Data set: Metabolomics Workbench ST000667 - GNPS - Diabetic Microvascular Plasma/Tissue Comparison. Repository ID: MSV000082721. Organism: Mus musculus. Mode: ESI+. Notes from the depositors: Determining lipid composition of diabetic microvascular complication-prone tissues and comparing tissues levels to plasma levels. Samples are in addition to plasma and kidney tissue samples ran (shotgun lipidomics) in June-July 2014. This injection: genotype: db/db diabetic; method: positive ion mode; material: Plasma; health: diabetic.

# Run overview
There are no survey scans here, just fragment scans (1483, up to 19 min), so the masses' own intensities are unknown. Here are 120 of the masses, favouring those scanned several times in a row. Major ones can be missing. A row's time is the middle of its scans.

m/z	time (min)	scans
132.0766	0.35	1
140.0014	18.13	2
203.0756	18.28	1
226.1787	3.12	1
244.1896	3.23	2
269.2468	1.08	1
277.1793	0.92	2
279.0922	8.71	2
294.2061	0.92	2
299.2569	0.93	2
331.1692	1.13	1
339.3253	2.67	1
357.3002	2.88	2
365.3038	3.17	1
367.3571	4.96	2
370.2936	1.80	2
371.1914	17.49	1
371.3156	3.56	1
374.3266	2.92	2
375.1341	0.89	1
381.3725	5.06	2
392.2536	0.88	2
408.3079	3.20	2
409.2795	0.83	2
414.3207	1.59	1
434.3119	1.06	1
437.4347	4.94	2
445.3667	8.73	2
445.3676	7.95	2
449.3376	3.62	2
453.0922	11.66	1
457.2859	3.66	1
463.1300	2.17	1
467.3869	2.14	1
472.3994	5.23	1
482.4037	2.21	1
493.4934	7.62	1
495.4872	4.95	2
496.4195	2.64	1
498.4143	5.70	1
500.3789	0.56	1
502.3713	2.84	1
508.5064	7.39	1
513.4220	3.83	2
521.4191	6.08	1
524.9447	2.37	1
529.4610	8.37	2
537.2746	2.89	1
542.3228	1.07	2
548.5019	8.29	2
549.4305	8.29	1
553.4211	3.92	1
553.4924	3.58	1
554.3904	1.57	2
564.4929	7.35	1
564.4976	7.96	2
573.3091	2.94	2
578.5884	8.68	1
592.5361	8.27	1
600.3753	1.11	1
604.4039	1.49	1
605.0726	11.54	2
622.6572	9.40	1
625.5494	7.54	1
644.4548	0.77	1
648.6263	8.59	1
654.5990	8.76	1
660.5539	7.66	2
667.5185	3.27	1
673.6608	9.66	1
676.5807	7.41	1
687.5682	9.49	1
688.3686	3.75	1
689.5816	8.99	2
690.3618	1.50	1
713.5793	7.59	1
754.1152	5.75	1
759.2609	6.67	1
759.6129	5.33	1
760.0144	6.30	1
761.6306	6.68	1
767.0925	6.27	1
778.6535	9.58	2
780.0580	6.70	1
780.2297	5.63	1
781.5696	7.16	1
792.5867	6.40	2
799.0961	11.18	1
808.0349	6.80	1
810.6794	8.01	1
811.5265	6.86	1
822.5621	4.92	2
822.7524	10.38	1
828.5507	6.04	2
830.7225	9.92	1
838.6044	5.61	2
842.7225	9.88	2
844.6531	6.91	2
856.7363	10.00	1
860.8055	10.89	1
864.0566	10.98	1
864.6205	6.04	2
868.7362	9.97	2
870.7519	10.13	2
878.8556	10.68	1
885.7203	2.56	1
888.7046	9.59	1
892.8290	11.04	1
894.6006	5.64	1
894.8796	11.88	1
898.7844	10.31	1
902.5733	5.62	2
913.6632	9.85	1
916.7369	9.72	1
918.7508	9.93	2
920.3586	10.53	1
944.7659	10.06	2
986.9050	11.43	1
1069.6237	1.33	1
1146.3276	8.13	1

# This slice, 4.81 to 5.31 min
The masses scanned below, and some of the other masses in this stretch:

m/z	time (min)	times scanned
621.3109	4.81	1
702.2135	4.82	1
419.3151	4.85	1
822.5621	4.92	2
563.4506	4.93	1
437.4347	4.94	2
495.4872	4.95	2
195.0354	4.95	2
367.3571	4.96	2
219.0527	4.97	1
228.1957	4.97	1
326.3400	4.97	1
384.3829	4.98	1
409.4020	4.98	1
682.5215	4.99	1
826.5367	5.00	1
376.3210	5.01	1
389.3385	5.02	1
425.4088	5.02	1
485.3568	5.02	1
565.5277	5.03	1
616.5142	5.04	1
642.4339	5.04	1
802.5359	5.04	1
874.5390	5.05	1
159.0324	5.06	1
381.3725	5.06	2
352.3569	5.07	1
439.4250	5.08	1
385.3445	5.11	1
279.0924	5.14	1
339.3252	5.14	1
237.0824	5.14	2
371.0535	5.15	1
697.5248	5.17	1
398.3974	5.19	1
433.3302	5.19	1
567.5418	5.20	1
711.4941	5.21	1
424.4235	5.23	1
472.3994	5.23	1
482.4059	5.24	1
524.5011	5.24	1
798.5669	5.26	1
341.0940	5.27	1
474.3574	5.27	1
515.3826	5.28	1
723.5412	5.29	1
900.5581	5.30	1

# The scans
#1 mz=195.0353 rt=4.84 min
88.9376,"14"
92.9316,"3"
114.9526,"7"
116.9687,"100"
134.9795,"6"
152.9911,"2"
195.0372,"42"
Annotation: Reads as inorganic or metal-containing ion. Confidence 0.80.

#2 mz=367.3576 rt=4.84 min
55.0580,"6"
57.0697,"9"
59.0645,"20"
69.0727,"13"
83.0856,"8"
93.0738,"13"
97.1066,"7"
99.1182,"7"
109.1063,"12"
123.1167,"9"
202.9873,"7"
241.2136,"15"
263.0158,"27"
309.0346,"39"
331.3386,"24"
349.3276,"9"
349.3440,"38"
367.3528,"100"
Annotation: Mass differences fit 2 H2O to 331.3386. Fragments with one fitting formula: 123.1167 C9H15+, 83.0856 C6H11+, 57.0697 C4H9+.

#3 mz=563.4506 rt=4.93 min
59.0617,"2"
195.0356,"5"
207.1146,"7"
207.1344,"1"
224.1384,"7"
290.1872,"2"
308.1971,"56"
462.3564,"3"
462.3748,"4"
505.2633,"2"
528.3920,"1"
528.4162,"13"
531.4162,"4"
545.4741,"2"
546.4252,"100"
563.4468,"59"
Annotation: Mass differences fit NH3 to 546.4252, H2O + NH3 to 528.4162. Tentative formulas, best first: C32H59N4O4+ 0.67. Top candidate: [M+NH4]+ of C32H55N3O4. Under C32H59N4O4+: peaks explained: 546.4252 C32H56N3O4+, 528.4162 C32H54N3O3+, 308.1971 C16H26N3O3+, 224.1384 C11H18N3O2+.

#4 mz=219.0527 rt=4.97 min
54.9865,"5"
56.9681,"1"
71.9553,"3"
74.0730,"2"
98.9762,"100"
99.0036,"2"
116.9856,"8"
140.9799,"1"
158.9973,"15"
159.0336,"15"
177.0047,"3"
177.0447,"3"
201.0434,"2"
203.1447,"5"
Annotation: Reads as metal adduct ion. Confidence 0.60.

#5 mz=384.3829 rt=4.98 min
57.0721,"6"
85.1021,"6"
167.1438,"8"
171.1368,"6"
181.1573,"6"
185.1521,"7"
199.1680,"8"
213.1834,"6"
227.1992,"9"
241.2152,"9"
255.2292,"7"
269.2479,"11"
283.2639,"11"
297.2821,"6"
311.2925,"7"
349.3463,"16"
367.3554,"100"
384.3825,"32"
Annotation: Fragments: 367.3554 C24H47O2+, 349.3463 C24H45O+, 283.2639 C18H35O2+, 269.2479 C17H33O2+. Ion formula C24H50NO2+; adduct and structure open. Confidence 0.99. Class: Fatty Acyls.

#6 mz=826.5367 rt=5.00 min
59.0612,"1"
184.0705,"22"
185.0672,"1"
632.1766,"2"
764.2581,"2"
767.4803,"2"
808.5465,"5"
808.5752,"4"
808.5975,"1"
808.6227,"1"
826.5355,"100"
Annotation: Best ion formula, uncertain: C48H77NO8P+. This spectrum alone may not be enough to confirm it.

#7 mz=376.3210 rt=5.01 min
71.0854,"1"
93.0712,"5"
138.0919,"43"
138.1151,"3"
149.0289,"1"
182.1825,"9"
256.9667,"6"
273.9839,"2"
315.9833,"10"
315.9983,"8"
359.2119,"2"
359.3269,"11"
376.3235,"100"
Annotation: Best ion formula, uncertain: C24H42NO2+.

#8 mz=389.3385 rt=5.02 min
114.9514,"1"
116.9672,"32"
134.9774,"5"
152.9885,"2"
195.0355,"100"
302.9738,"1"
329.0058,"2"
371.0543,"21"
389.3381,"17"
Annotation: Ion formula C24H46NaO2+; adduct and structure open. This ion alone may not settle the call. Some main peaks are unassigned, so the spectrum may be mixed.

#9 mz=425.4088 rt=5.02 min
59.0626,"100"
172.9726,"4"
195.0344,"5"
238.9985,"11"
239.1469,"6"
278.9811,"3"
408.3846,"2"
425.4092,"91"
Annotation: Ion formula C26H53N2O2+; adduct and structure open. This ion alone may not settle the call.

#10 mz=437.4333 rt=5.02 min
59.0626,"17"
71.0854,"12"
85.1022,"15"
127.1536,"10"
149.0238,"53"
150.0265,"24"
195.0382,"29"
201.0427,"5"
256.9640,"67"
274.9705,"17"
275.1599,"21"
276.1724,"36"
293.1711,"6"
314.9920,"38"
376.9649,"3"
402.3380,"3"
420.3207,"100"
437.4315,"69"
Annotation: Fragments with one fitting formula: 85.1022 C6H13+, 71.0854 C5H11+.

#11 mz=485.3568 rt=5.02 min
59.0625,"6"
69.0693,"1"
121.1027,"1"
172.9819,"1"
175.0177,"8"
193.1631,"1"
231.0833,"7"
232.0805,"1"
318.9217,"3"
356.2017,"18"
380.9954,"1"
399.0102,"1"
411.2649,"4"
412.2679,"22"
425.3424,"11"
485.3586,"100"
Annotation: Best ion formula, uncertain: C29H50NaO4+. This ion alone may not settle the call.

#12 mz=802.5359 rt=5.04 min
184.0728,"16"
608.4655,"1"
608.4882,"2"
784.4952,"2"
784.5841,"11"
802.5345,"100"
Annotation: PC 38:8, C46H76NO8P, [M+H]+; phosphatidylcholine by its class-specific fragments. Only the total of carbons and double bonds is known.

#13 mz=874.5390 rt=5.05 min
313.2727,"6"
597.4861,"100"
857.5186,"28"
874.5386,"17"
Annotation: Assigned product ions: 857.5186 C45H78O13P+, 313.2727 C19H37O3+. C45H81NO13P+; most likely C45H77O13P as [M+NH4]+. No structure assigned. Confidence 0.97. Class: Glycerophospholipids.

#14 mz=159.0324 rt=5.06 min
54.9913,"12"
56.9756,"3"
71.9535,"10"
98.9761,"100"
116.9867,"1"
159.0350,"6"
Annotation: Reads as inorganic or metal-containing ion. Confidence 0.80.

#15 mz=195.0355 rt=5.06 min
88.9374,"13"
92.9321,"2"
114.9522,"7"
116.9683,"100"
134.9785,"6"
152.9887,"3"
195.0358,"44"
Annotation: Reads as inorganic or metal-containing ion. Confidence 0.80.

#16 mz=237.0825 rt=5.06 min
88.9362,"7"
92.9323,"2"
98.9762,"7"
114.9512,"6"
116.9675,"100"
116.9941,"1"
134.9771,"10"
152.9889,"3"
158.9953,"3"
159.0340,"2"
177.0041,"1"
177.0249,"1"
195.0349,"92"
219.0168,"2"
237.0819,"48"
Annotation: Reads as inorganic or metal-containing ion. Confidence 0.93.

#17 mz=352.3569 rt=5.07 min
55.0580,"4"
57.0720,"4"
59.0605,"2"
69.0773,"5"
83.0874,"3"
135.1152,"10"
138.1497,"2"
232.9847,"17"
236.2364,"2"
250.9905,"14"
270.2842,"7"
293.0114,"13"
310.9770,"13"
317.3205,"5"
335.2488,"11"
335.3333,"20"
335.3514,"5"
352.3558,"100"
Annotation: Mass differences fit H2O + NH3 to 317.3205. Peaks explained: 317.3205 C23H41+, 236.2364 C16H30N+. Best ion formula, uncertain: C23H46NO+.

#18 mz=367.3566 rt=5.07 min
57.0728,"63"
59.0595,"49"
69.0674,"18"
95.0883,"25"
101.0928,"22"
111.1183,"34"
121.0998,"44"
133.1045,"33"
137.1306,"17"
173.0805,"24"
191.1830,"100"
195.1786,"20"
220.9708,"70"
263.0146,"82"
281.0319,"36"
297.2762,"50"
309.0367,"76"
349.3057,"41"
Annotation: Best ion formula, uncertain: C24H47O2+.

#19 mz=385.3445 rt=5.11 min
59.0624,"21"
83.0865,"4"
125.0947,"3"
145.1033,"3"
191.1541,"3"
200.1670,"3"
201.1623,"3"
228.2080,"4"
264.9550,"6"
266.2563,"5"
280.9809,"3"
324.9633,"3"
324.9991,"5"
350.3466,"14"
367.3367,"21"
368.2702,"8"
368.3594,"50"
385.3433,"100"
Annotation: Mass differences fit H2O to 367.3367. Fragments with one fitting formula: 83.0865 C6H11+.

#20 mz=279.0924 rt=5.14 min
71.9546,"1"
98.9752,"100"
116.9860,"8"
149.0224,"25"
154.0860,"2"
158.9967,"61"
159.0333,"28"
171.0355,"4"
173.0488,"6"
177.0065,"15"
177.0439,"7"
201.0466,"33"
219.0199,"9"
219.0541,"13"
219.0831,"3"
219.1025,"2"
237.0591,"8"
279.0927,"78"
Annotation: Mass differences fit C6H6 to 201.0466. Ion formula C18H16OP+; adduct and structure open. Some main peaks are unassigned, so the spectrum may be mixed.

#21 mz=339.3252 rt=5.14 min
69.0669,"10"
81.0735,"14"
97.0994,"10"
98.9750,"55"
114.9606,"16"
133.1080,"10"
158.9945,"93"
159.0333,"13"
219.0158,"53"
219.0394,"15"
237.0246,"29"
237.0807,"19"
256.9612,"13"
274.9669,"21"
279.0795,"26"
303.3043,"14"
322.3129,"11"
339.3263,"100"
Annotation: Mass differences fit 2 H2O to 303.3043. Best ion formula, uncertain: C22H43O2+. Some main peaks are unassigned, so the spectrum may be mixed.

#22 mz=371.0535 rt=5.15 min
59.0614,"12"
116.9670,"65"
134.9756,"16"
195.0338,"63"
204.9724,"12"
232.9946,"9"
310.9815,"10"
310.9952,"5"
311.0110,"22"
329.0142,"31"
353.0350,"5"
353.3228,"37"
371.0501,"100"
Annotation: Reads as metal adduct ion. A better scan would help confirm this. Confidence 0.73.

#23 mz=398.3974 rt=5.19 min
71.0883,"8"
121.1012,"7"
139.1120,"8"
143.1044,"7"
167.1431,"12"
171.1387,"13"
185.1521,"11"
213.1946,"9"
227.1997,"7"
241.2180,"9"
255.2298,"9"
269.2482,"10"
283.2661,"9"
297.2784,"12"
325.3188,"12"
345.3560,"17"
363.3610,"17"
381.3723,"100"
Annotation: Mass differences fit NH3 to 381.3723, H2O + NH3 to 363.3610. Assigned ions: 381.3723 C25H49O2+, 363.3610 C25H47O+, 171.1387 C10H19O2+. Best ion formula, uncertain: C25H52NO2+. Confidence 0.76.
Structure candidates for C25H48O2 [M+NH4]+, most likely first:
16-(2-hexylcyclopropyl)hexadecanoic acid, CCCCCCC1CC1CCCCCCCCCCCCCCCC(=O)O 0.25
none of these 0.75

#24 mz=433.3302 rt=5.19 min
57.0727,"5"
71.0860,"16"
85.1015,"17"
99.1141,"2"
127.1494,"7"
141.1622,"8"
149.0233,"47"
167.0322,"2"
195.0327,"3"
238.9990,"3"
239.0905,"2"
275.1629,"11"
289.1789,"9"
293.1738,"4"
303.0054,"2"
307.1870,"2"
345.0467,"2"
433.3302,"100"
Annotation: Assigned ions: 293.1738 C17H25O4+, 289.1789 C18H25O3+, 275.1629 C17H23O3+, 149.0233 C8H5O3+, 85.1015 C6H13+, 71.0860 C5H11+. C27H45O4+; most likely C27H44O4 as [M+H]+. No structure assigned. Confidence 0.99. Class: Benzene and substituted derivatives.

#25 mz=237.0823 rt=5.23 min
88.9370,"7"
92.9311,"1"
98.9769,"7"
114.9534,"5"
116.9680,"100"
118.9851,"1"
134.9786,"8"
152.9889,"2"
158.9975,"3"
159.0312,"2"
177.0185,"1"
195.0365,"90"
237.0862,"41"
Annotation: Reads as inorganic or metal-containing ion. Confidence 0.93.

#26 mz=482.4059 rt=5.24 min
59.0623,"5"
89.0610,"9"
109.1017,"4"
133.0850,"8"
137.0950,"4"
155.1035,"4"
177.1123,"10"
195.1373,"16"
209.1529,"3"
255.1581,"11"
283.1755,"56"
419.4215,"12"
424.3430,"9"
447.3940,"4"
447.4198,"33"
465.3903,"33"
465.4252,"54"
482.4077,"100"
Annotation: Best ion formula, uncertain: C25H56NO7+. A better scan would help confirm this.

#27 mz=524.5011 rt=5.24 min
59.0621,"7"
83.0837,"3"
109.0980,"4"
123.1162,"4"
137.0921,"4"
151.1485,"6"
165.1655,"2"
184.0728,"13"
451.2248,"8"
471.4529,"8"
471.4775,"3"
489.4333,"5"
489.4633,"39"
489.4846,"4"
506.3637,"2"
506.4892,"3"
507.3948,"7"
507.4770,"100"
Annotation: Mass differences fit NH3 to 507.4770, H2O + NH3 to 489.4633. Fragments with one fitting formula: 151.1485 C11H19+.

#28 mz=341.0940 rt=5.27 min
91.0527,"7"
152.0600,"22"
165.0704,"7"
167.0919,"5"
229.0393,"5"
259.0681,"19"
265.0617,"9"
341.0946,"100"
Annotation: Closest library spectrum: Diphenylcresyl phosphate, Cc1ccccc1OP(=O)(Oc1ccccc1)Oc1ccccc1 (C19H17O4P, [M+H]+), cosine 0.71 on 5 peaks; too weak to name it.

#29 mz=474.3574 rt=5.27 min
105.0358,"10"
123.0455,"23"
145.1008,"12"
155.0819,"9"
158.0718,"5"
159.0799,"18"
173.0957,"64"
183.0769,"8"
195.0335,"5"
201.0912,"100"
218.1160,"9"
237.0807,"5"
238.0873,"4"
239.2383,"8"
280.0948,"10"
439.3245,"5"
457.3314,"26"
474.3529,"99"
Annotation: Mass differences fit NH3 to 457.3314. Fragments with one fitting formula: 145.1008 C11H13+.

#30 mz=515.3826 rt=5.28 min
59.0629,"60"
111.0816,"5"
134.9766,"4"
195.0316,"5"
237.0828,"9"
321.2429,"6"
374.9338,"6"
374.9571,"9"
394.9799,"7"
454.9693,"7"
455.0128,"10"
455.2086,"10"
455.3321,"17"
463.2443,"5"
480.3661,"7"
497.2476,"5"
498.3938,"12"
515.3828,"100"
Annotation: Ion formula C31H51N2O4+; adduct and structure open. This ion alone may not settle the call.

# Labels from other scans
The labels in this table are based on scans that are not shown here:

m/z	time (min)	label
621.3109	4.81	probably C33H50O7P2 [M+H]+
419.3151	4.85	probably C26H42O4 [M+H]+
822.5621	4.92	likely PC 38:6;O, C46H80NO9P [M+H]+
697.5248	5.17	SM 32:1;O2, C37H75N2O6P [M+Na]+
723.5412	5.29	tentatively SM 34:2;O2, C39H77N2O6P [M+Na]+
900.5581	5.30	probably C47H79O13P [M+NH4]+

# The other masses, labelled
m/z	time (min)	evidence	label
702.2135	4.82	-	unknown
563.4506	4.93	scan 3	unknown
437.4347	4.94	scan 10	unknown
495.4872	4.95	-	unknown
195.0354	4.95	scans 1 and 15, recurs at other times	probably an inorganic or metal-containing ion (perhaps background, or a peak's tail)
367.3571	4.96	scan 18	tentatively C24H47O2+
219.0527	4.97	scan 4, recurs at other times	probably a metal adduct ion (perhaps background, or a peak's tail)
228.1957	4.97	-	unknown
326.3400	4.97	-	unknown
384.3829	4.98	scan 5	C24H50NO2+
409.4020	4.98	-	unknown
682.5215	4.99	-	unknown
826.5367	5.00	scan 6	tentatively C48H77NO8P+
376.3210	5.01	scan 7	tentatively C24H42NO2+
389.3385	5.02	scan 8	probably C24H46NaO2+ (the spectrum may be mixed)
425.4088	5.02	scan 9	probably C26H53N2O2+
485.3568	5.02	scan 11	tentatively C29H50NaO4+
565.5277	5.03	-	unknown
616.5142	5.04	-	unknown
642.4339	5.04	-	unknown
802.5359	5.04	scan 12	PC 38:8, C46H76NO8P [M+H]+
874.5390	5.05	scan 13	probably C45H77O13P [M+NH4]+
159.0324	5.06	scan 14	probably an inorganic or metal-containing ion
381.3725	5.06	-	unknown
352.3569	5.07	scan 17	tentatively C23H46NO+
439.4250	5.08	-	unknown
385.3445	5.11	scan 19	unknown
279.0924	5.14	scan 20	probably C18H16OP+ (the spectrum may be mixed)
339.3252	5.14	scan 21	tentatively C22H43O2+ (the spectrum may be mixed)
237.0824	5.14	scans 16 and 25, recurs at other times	probably an inorganic or metal-containing ion (perhaps background, or a peak's tail)
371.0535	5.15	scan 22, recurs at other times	probably a metal adduct ion (perhaps background, or a peak's tail)
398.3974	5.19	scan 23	tentatively C25H52NO2+
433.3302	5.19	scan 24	probably C27H44O4 [M+H]+
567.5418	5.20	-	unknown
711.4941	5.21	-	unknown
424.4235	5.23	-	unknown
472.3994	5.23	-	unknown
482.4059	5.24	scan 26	tentatively C25H56NO7+
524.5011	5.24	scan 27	unknown
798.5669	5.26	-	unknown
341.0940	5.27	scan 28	unknown
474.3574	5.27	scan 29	unknown
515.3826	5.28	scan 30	probably C31H51N2O4+